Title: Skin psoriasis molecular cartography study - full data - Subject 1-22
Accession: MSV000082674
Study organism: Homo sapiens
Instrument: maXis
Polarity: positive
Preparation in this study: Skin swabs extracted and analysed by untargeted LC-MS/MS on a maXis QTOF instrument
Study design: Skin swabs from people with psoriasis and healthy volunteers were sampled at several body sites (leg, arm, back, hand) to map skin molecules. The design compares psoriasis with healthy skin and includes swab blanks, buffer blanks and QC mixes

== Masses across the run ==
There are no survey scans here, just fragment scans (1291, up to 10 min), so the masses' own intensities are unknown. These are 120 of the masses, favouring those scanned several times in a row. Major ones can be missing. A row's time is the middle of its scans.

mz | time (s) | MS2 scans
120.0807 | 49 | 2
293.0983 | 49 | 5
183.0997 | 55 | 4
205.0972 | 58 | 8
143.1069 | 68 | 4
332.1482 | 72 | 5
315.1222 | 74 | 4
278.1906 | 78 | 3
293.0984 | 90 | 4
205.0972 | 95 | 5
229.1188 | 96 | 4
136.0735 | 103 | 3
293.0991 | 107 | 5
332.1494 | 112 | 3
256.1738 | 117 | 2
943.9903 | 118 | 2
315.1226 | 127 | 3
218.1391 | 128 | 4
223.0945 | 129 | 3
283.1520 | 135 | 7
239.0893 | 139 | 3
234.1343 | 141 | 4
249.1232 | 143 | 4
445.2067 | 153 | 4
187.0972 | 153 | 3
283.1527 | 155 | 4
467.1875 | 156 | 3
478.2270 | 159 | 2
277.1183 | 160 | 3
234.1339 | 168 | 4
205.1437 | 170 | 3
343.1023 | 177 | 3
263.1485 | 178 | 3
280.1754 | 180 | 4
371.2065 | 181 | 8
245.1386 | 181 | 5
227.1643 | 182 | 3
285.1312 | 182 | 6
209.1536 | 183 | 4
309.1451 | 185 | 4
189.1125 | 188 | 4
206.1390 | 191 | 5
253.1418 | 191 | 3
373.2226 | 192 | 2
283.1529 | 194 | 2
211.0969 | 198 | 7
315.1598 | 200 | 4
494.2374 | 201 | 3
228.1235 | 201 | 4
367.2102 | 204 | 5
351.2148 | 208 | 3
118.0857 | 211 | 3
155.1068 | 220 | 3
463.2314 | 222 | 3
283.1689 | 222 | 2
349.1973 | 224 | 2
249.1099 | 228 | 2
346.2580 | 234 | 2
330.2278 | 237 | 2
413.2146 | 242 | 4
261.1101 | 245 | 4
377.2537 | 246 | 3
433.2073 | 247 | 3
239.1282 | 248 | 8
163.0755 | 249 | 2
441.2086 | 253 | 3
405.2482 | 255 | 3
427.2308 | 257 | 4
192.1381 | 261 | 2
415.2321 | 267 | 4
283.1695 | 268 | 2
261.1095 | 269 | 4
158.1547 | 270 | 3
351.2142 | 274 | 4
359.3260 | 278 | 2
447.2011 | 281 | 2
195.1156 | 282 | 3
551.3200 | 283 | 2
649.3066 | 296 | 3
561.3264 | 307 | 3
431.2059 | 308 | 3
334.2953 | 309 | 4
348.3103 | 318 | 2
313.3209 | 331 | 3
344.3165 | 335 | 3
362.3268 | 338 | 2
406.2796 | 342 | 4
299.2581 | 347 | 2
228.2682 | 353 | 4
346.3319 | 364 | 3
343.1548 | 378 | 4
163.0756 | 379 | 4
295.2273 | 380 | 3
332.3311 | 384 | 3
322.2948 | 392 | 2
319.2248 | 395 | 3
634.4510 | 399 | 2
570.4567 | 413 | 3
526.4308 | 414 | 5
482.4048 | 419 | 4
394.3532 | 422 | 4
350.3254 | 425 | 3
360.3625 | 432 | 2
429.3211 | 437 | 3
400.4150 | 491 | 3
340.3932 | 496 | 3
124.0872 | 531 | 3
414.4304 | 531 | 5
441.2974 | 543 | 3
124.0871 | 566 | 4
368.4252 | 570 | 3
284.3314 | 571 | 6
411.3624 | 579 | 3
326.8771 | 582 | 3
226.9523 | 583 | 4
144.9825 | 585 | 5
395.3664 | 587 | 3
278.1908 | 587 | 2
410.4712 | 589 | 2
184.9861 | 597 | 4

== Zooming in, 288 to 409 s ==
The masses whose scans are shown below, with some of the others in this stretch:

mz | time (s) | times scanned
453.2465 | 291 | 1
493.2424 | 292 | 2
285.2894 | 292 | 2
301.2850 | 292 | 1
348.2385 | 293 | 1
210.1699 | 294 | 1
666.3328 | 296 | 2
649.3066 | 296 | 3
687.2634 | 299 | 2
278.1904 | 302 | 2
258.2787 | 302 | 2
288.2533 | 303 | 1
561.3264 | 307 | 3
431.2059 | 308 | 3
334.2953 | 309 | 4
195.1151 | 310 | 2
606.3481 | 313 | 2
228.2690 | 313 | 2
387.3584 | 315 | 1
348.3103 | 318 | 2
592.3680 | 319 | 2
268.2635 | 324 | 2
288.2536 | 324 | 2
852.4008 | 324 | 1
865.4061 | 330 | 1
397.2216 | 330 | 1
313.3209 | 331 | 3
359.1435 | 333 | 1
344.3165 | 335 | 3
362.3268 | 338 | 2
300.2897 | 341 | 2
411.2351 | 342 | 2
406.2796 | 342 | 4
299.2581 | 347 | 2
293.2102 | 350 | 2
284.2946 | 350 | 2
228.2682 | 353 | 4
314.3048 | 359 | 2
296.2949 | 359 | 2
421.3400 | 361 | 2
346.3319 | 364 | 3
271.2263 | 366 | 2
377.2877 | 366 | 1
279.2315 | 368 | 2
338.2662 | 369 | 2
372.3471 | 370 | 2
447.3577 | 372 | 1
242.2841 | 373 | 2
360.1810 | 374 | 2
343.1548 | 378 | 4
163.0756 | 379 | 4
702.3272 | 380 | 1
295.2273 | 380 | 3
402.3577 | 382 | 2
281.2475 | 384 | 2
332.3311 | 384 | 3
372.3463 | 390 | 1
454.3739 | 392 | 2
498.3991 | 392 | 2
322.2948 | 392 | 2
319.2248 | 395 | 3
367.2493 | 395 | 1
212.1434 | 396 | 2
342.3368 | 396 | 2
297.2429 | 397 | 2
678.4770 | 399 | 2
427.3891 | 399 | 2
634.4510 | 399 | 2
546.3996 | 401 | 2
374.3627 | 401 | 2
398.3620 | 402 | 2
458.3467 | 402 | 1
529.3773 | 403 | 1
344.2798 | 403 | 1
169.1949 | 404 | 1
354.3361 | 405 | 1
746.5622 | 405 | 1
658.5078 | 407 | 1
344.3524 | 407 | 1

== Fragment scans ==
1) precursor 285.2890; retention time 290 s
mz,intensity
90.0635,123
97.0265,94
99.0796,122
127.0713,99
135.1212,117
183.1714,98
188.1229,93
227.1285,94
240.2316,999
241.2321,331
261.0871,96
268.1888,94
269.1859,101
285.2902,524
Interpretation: Tentative composition C17H37N2O+. (p = 0.56).
Candidates for C17H36N2O [M+H]+, with the chance of each:
N-[3-(Dimethylamino)propyl]dodecanamide, CCCCCCCCCCCC(=O)NCCCN(C)C, p=0.14
N-[2-(dimethylamino)ethyl]tridecanamide, CCCCCCCCCCCCC(=O)NCCN(C)C, p=0.04
something else, p=0.82
Peak assignments:
m/z 285.2902 C17H37N2O+ precursor
m/z 240.2316 C15H30NO+ loss of C2H7N
m/z 99.0796 C6H11O+

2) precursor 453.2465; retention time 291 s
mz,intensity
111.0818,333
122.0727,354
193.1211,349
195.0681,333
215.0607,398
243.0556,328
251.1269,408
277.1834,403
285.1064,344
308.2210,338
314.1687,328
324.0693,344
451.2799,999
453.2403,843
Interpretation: Not annotated.

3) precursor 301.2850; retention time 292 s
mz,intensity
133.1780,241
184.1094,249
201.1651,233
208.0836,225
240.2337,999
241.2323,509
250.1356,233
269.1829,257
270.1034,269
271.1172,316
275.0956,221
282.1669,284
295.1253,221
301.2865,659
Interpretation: Tentative composition C17H37N2O2+. Much of the strong signal is not assigned to this ion.

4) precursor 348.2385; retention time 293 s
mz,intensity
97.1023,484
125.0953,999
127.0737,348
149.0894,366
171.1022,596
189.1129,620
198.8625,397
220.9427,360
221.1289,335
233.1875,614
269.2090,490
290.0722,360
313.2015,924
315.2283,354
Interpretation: Tentative composition C17H34NO6+. Much of the strong signal is not assigned to this ion.

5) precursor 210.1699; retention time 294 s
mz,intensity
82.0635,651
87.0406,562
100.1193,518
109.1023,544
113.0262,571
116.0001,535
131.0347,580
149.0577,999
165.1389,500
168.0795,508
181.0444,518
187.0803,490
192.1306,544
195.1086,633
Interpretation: Low-mass fragments fit 165.1389 C10H17N2+.

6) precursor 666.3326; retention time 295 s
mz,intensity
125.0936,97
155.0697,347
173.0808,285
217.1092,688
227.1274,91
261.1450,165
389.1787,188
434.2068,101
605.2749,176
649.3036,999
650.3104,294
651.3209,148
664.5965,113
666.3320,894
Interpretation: Composition C30H52NO15+; not identified further. This scan alone may not settle the call. (p = 0.94).
Peak assignments:
m/z 666.3320 C30H52NO15+ precursor
m/z 650.3104 C30H50O15+•
m/z 649.3036 C30H49O15+ loss of NH3
m/z 389.1787 C18H29O9+
m/z 227.1274 C12H19O4+
m/z 217.1092 C13H15NO2+•
m/z 173.0808 C8H13O4+
m/z 155.0697 C8H11O3+

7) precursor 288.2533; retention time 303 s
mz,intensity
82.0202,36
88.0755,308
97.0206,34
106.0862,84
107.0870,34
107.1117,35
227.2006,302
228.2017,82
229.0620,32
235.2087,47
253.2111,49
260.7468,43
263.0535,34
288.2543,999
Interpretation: Tentatively Lauryl diethanolamide, CCCCCCCCCCCC(=O)N(CCO)CCO or a related isomer (C16H33NO3, [M+H]+). (p = 0.56).
Peak assignments:
m/z 288.2543 C16H34NO3+ precursor
m/z 227.2006 C14H27O2+ loss of C2H7NO
m/z 106.0862 C4H12NO2+
m/z 88.0755 C4H10NO+

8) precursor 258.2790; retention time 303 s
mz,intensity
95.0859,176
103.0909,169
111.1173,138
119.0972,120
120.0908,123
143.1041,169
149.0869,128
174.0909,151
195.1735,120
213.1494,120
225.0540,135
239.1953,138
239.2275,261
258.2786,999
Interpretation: Unknown.

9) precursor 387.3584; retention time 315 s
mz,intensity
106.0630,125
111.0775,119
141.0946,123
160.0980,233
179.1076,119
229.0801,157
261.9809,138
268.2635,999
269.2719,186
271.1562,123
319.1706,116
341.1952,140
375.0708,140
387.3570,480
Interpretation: Tentative composition C22H47N2O3+. This scan alone may not settle the call.

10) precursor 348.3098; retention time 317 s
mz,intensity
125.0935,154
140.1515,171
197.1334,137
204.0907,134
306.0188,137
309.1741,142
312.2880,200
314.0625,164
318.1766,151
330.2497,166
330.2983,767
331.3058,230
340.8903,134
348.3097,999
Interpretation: Tentative composition C19H42NO4+. This ion alone may not settle the call.

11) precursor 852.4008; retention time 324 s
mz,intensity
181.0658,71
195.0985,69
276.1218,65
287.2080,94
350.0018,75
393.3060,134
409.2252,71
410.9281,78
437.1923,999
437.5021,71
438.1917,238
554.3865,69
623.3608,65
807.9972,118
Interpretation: Tentative composition C48H60NaO12+. The selected precursor is its M+1 isotope peak. (p = 0.51)

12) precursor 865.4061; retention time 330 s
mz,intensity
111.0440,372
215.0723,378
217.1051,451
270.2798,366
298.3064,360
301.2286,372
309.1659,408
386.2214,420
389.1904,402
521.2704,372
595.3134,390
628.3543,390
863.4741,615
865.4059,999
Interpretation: Tentative composition C40H65O20+. This ion alone may not settle the call.

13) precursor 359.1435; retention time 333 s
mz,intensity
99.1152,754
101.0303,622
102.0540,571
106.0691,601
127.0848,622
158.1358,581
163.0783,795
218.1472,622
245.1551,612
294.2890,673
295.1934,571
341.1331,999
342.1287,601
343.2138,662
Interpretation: Losses from the precursor: H2O to 341.1331. Low-mass fragments fit 102.0540 C4H8NO2+.

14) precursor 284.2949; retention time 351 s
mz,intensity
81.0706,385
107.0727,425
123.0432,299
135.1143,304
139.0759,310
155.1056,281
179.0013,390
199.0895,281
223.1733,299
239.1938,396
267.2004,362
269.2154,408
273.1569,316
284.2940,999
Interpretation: Tentative composition C18H38NO+. Much of the strong signal is not assigned to this ion.

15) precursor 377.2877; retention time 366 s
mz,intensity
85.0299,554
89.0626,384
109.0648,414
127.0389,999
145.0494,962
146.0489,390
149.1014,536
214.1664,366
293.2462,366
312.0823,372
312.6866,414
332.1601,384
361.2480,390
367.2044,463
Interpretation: Tentative composition C20H41O6+. Much of the strong signal is not assigned to this ion.

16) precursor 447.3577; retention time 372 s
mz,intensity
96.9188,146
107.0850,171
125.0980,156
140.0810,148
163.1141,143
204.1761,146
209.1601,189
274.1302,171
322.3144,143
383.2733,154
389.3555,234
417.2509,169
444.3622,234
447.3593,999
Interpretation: Tentative composition C27H47N2O3+. Much of the strong signal is not assigned to this ion.

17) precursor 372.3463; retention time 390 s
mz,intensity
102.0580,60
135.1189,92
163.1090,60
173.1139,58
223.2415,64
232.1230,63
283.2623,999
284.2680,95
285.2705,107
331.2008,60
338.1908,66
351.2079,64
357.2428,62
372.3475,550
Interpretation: Composition C22H46NO3+; not identified further. (p = 0.92).
Peak assignments:
m/z 372.3475 C22H46NO3+ precursor
m/z 283.2623 C18H35O2+ loss of C4H11NO
m/z 223.2415 C16H31+

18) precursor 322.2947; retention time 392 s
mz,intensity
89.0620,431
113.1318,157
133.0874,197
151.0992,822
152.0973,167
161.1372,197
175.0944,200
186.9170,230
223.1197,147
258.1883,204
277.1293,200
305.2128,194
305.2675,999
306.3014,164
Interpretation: Tentative composition C17H40NO4+.

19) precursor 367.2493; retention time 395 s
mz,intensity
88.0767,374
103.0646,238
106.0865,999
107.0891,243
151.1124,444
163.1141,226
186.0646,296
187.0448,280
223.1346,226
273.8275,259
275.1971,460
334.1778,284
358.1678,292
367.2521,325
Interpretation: Low-mass fragments fit 151.1124 C10H15O+, 106.0865 C4H12NO2+, 88.0767 C4H10NO+.

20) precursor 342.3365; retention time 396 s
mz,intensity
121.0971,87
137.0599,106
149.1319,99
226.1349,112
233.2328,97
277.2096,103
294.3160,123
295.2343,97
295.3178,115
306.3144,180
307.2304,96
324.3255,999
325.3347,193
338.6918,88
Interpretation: Composition C21H44NO2+; not identified further. (p = 0.97).
Peak assignments:
m/z 324.3255 C21H42NO+ loss of H2O
m/z 306.3144 C21H40N+ loss of 2 H2O
m/z 294.3160 C20H40N+ loss of CH4O2
m/z 149.1319 C11H17+

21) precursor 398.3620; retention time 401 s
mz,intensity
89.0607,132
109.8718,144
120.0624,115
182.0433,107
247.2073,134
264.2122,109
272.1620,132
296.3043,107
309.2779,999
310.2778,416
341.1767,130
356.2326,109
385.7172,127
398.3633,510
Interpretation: Tentative composition C24H48NO3+.

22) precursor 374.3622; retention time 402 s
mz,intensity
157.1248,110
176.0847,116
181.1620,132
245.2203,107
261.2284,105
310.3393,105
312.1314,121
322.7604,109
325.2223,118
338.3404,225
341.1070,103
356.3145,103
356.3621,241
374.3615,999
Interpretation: Tentative composition C22H48NO3+.

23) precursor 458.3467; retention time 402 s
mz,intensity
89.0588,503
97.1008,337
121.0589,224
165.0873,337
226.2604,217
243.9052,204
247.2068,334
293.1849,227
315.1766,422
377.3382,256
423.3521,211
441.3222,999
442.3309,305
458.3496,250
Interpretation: Composition C25H48NO6+; not identified further. This scan alone may not settle the call. Much of the strong signal is not assigned to this ion.

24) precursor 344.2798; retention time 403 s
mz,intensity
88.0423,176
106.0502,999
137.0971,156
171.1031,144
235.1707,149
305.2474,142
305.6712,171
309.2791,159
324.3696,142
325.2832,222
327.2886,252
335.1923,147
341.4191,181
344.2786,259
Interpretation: Tentative composition C19H38NO4+. Much of the strong signal is not assigned to this ion.

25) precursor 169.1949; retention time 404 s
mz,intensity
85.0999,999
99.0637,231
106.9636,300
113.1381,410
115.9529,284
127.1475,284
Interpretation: Composition C12H25+; not identified further. (p = 0.90).
Peak assignments:
m/z 127.1475 C9H19+ loss of C3H6
m/z 85.0999 C6H13+ loss of C6H12

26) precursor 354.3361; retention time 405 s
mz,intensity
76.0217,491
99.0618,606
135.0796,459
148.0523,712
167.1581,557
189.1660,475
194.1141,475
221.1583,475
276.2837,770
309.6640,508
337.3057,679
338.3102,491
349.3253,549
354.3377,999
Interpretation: Tentative composition C22H44NO2+. Much of the strong signal is not assigned to this ion.

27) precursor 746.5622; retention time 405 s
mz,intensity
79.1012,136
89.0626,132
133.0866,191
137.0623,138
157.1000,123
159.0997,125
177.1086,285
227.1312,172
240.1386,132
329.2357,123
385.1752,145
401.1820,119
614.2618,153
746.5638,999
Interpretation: Tentative composition C37H80NO13+. This scan alone may not settle the call.

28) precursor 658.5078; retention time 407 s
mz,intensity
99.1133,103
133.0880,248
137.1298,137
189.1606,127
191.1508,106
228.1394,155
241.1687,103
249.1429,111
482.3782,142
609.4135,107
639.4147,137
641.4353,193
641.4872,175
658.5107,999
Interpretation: Tentative composition C33H72NO11+. This scan alone may not settle the call.

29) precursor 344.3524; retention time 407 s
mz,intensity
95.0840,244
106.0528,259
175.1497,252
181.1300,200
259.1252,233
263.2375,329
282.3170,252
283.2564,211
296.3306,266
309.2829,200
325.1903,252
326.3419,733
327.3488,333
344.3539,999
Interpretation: Tentative composition C21H46NO2+. Much of the strong signal is not assigned to this ion.

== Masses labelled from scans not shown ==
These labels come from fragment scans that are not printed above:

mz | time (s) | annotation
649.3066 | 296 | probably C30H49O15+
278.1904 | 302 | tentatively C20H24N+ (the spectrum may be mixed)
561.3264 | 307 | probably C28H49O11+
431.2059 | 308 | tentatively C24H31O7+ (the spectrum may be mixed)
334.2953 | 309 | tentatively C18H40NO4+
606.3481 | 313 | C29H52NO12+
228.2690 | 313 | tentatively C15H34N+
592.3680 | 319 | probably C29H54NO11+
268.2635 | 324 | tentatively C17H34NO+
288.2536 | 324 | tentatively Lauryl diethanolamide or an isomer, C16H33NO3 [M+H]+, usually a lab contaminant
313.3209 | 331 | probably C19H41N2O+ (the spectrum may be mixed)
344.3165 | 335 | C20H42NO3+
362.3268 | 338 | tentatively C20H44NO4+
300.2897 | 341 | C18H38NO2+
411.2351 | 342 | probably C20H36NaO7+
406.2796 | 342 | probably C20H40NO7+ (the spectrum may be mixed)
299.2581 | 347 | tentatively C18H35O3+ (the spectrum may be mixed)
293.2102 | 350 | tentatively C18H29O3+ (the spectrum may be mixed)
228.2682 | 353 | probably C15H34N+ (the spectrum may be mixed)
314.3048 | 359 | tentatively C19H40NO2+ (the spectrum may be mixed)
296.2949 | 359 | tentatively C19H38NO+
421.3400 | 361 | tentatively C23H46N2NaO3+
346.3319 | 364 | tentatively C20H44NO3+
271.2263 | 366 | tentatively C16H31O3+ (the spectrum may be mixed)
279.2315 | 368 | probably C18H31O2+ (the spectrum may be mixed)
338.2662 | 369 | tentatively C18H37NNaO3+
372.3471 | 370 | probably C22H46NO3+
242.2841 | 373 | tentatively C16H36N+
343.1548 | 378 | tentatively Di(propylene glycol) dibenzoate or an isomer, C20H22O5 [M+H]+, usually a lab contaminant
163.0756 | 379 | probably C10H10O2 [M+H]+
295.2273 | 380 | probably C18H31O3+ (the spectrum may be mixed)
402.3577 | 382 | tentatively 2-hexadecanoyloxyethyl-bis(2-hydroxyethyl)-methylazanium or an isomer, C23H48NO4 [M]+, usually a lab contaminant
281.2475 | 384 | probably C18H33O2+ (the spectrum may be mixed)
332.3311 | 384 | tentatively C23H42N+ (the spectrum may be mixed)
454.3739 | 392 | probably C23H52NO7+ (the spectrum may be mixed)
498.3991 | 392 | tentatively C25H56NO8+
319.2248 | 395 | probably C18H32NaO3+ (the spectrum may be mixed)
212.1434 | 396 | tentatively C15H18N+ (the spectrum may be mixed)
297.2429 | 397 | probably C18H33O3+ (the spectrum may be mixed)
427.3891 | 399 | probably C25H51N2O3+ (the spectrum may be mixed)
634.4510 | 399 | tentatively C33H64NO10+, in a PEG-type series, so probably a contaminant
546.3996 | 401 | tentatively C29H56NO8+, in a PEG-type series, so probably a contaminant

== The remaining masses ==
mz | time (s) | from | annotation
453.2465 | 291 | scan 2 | unlabelled
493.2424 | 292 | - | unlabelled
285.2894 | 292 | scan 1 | tentatively C17H37N2O+
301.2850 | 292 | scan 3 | tentatively C17H37N2O2+ (the spectrum may be mixed)
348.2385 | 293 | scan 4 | tentatively C17H34NO6+ (the spectrum may be mixed)
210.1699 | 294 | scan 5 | unlabelled
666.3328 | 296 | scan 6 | probably C30H52NO15+
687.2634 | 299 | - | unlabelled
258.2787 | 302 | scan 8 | unlabelled
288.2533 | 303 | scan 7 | tentatively Lauryl diethanolamide or an isomer, C16H33NO3 [M+H]+, usually a lab contaminant
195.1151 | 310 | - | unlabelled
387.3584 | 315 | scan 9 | tentatively C22H47N2O3+
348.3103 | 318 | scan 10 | tentatively C19H42NO4+
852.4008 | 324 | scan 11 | perhaps an isotope peak of C48H60NaO12+
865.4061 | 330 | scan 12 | tentatively C40H65O20+
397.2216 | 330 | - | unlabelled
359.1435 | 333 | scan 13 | unlabelled
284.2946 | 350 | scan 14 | tentatively C18H38NO+ (the spectrum may be mixed)
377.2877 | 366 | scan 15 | tentatively C20H41O6+ (the spectrum may be mixed)
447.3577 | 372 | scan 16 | tentatively C27H47N2O3+ (the spectrum may be mixed)
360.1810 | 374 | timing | probably [M+NH4]+ of the molecule that gives 343.1548 (tentatively Di(propylene glycol) dibenzoate or an isomer), usually a lab contaminant
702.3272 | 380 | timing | probably [2M+NH4]+ of the molecule that gives 343.1548 (tentatively Di(propylene glycol) dibenzoate or an isomer), usually a lab contaminant
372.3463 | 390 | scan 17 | C22H46NO3+
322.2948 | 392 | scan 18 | tentatively C17H40NO4+
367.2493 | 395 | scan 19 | unlabelled
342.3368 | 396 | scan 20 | C21H44NO2+
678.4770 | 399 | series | likely an ethoxylated polymer, in a series 44.026 Da apart in neutral mass
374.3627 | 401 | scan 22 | tentatively C22H48NO3+
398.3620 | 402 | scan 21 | tentatively C24H48NO3+
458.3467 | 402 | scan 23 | probably C25H48NO6+ (the spectrum may be mixed), in a PEG-type series, so probably a contaminant
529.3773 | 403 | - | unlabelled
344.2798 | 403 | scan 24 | tentatively C19H38NO4+ (the spectrum may be mixed)
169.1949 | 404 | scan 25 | C12H25+
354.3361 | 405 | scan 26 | tentatively C22H44NO2+ (the spectrum may be mixed)
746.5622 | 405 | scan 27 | tentatively C37H80NO13+, in a PEG-type series, so probably a contaminant
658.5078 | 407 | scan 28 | tentatively C33H72NO11+, in a PEG-type series, so probably a contaminant
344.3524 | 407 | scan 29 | tentatively C21H46NO2+ (the spectrum may be mixed)

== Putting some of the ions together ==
- At 378 s, 3 masses probably come from one molecule, tentatively Di(propylene glycol) dibenzoate or an isomer (C20H22O5), usually a lab contaminant: 343.1548 [M+H]+, 360.1810 [M+NH4]+ and 702.3272 [2M+NH4]+.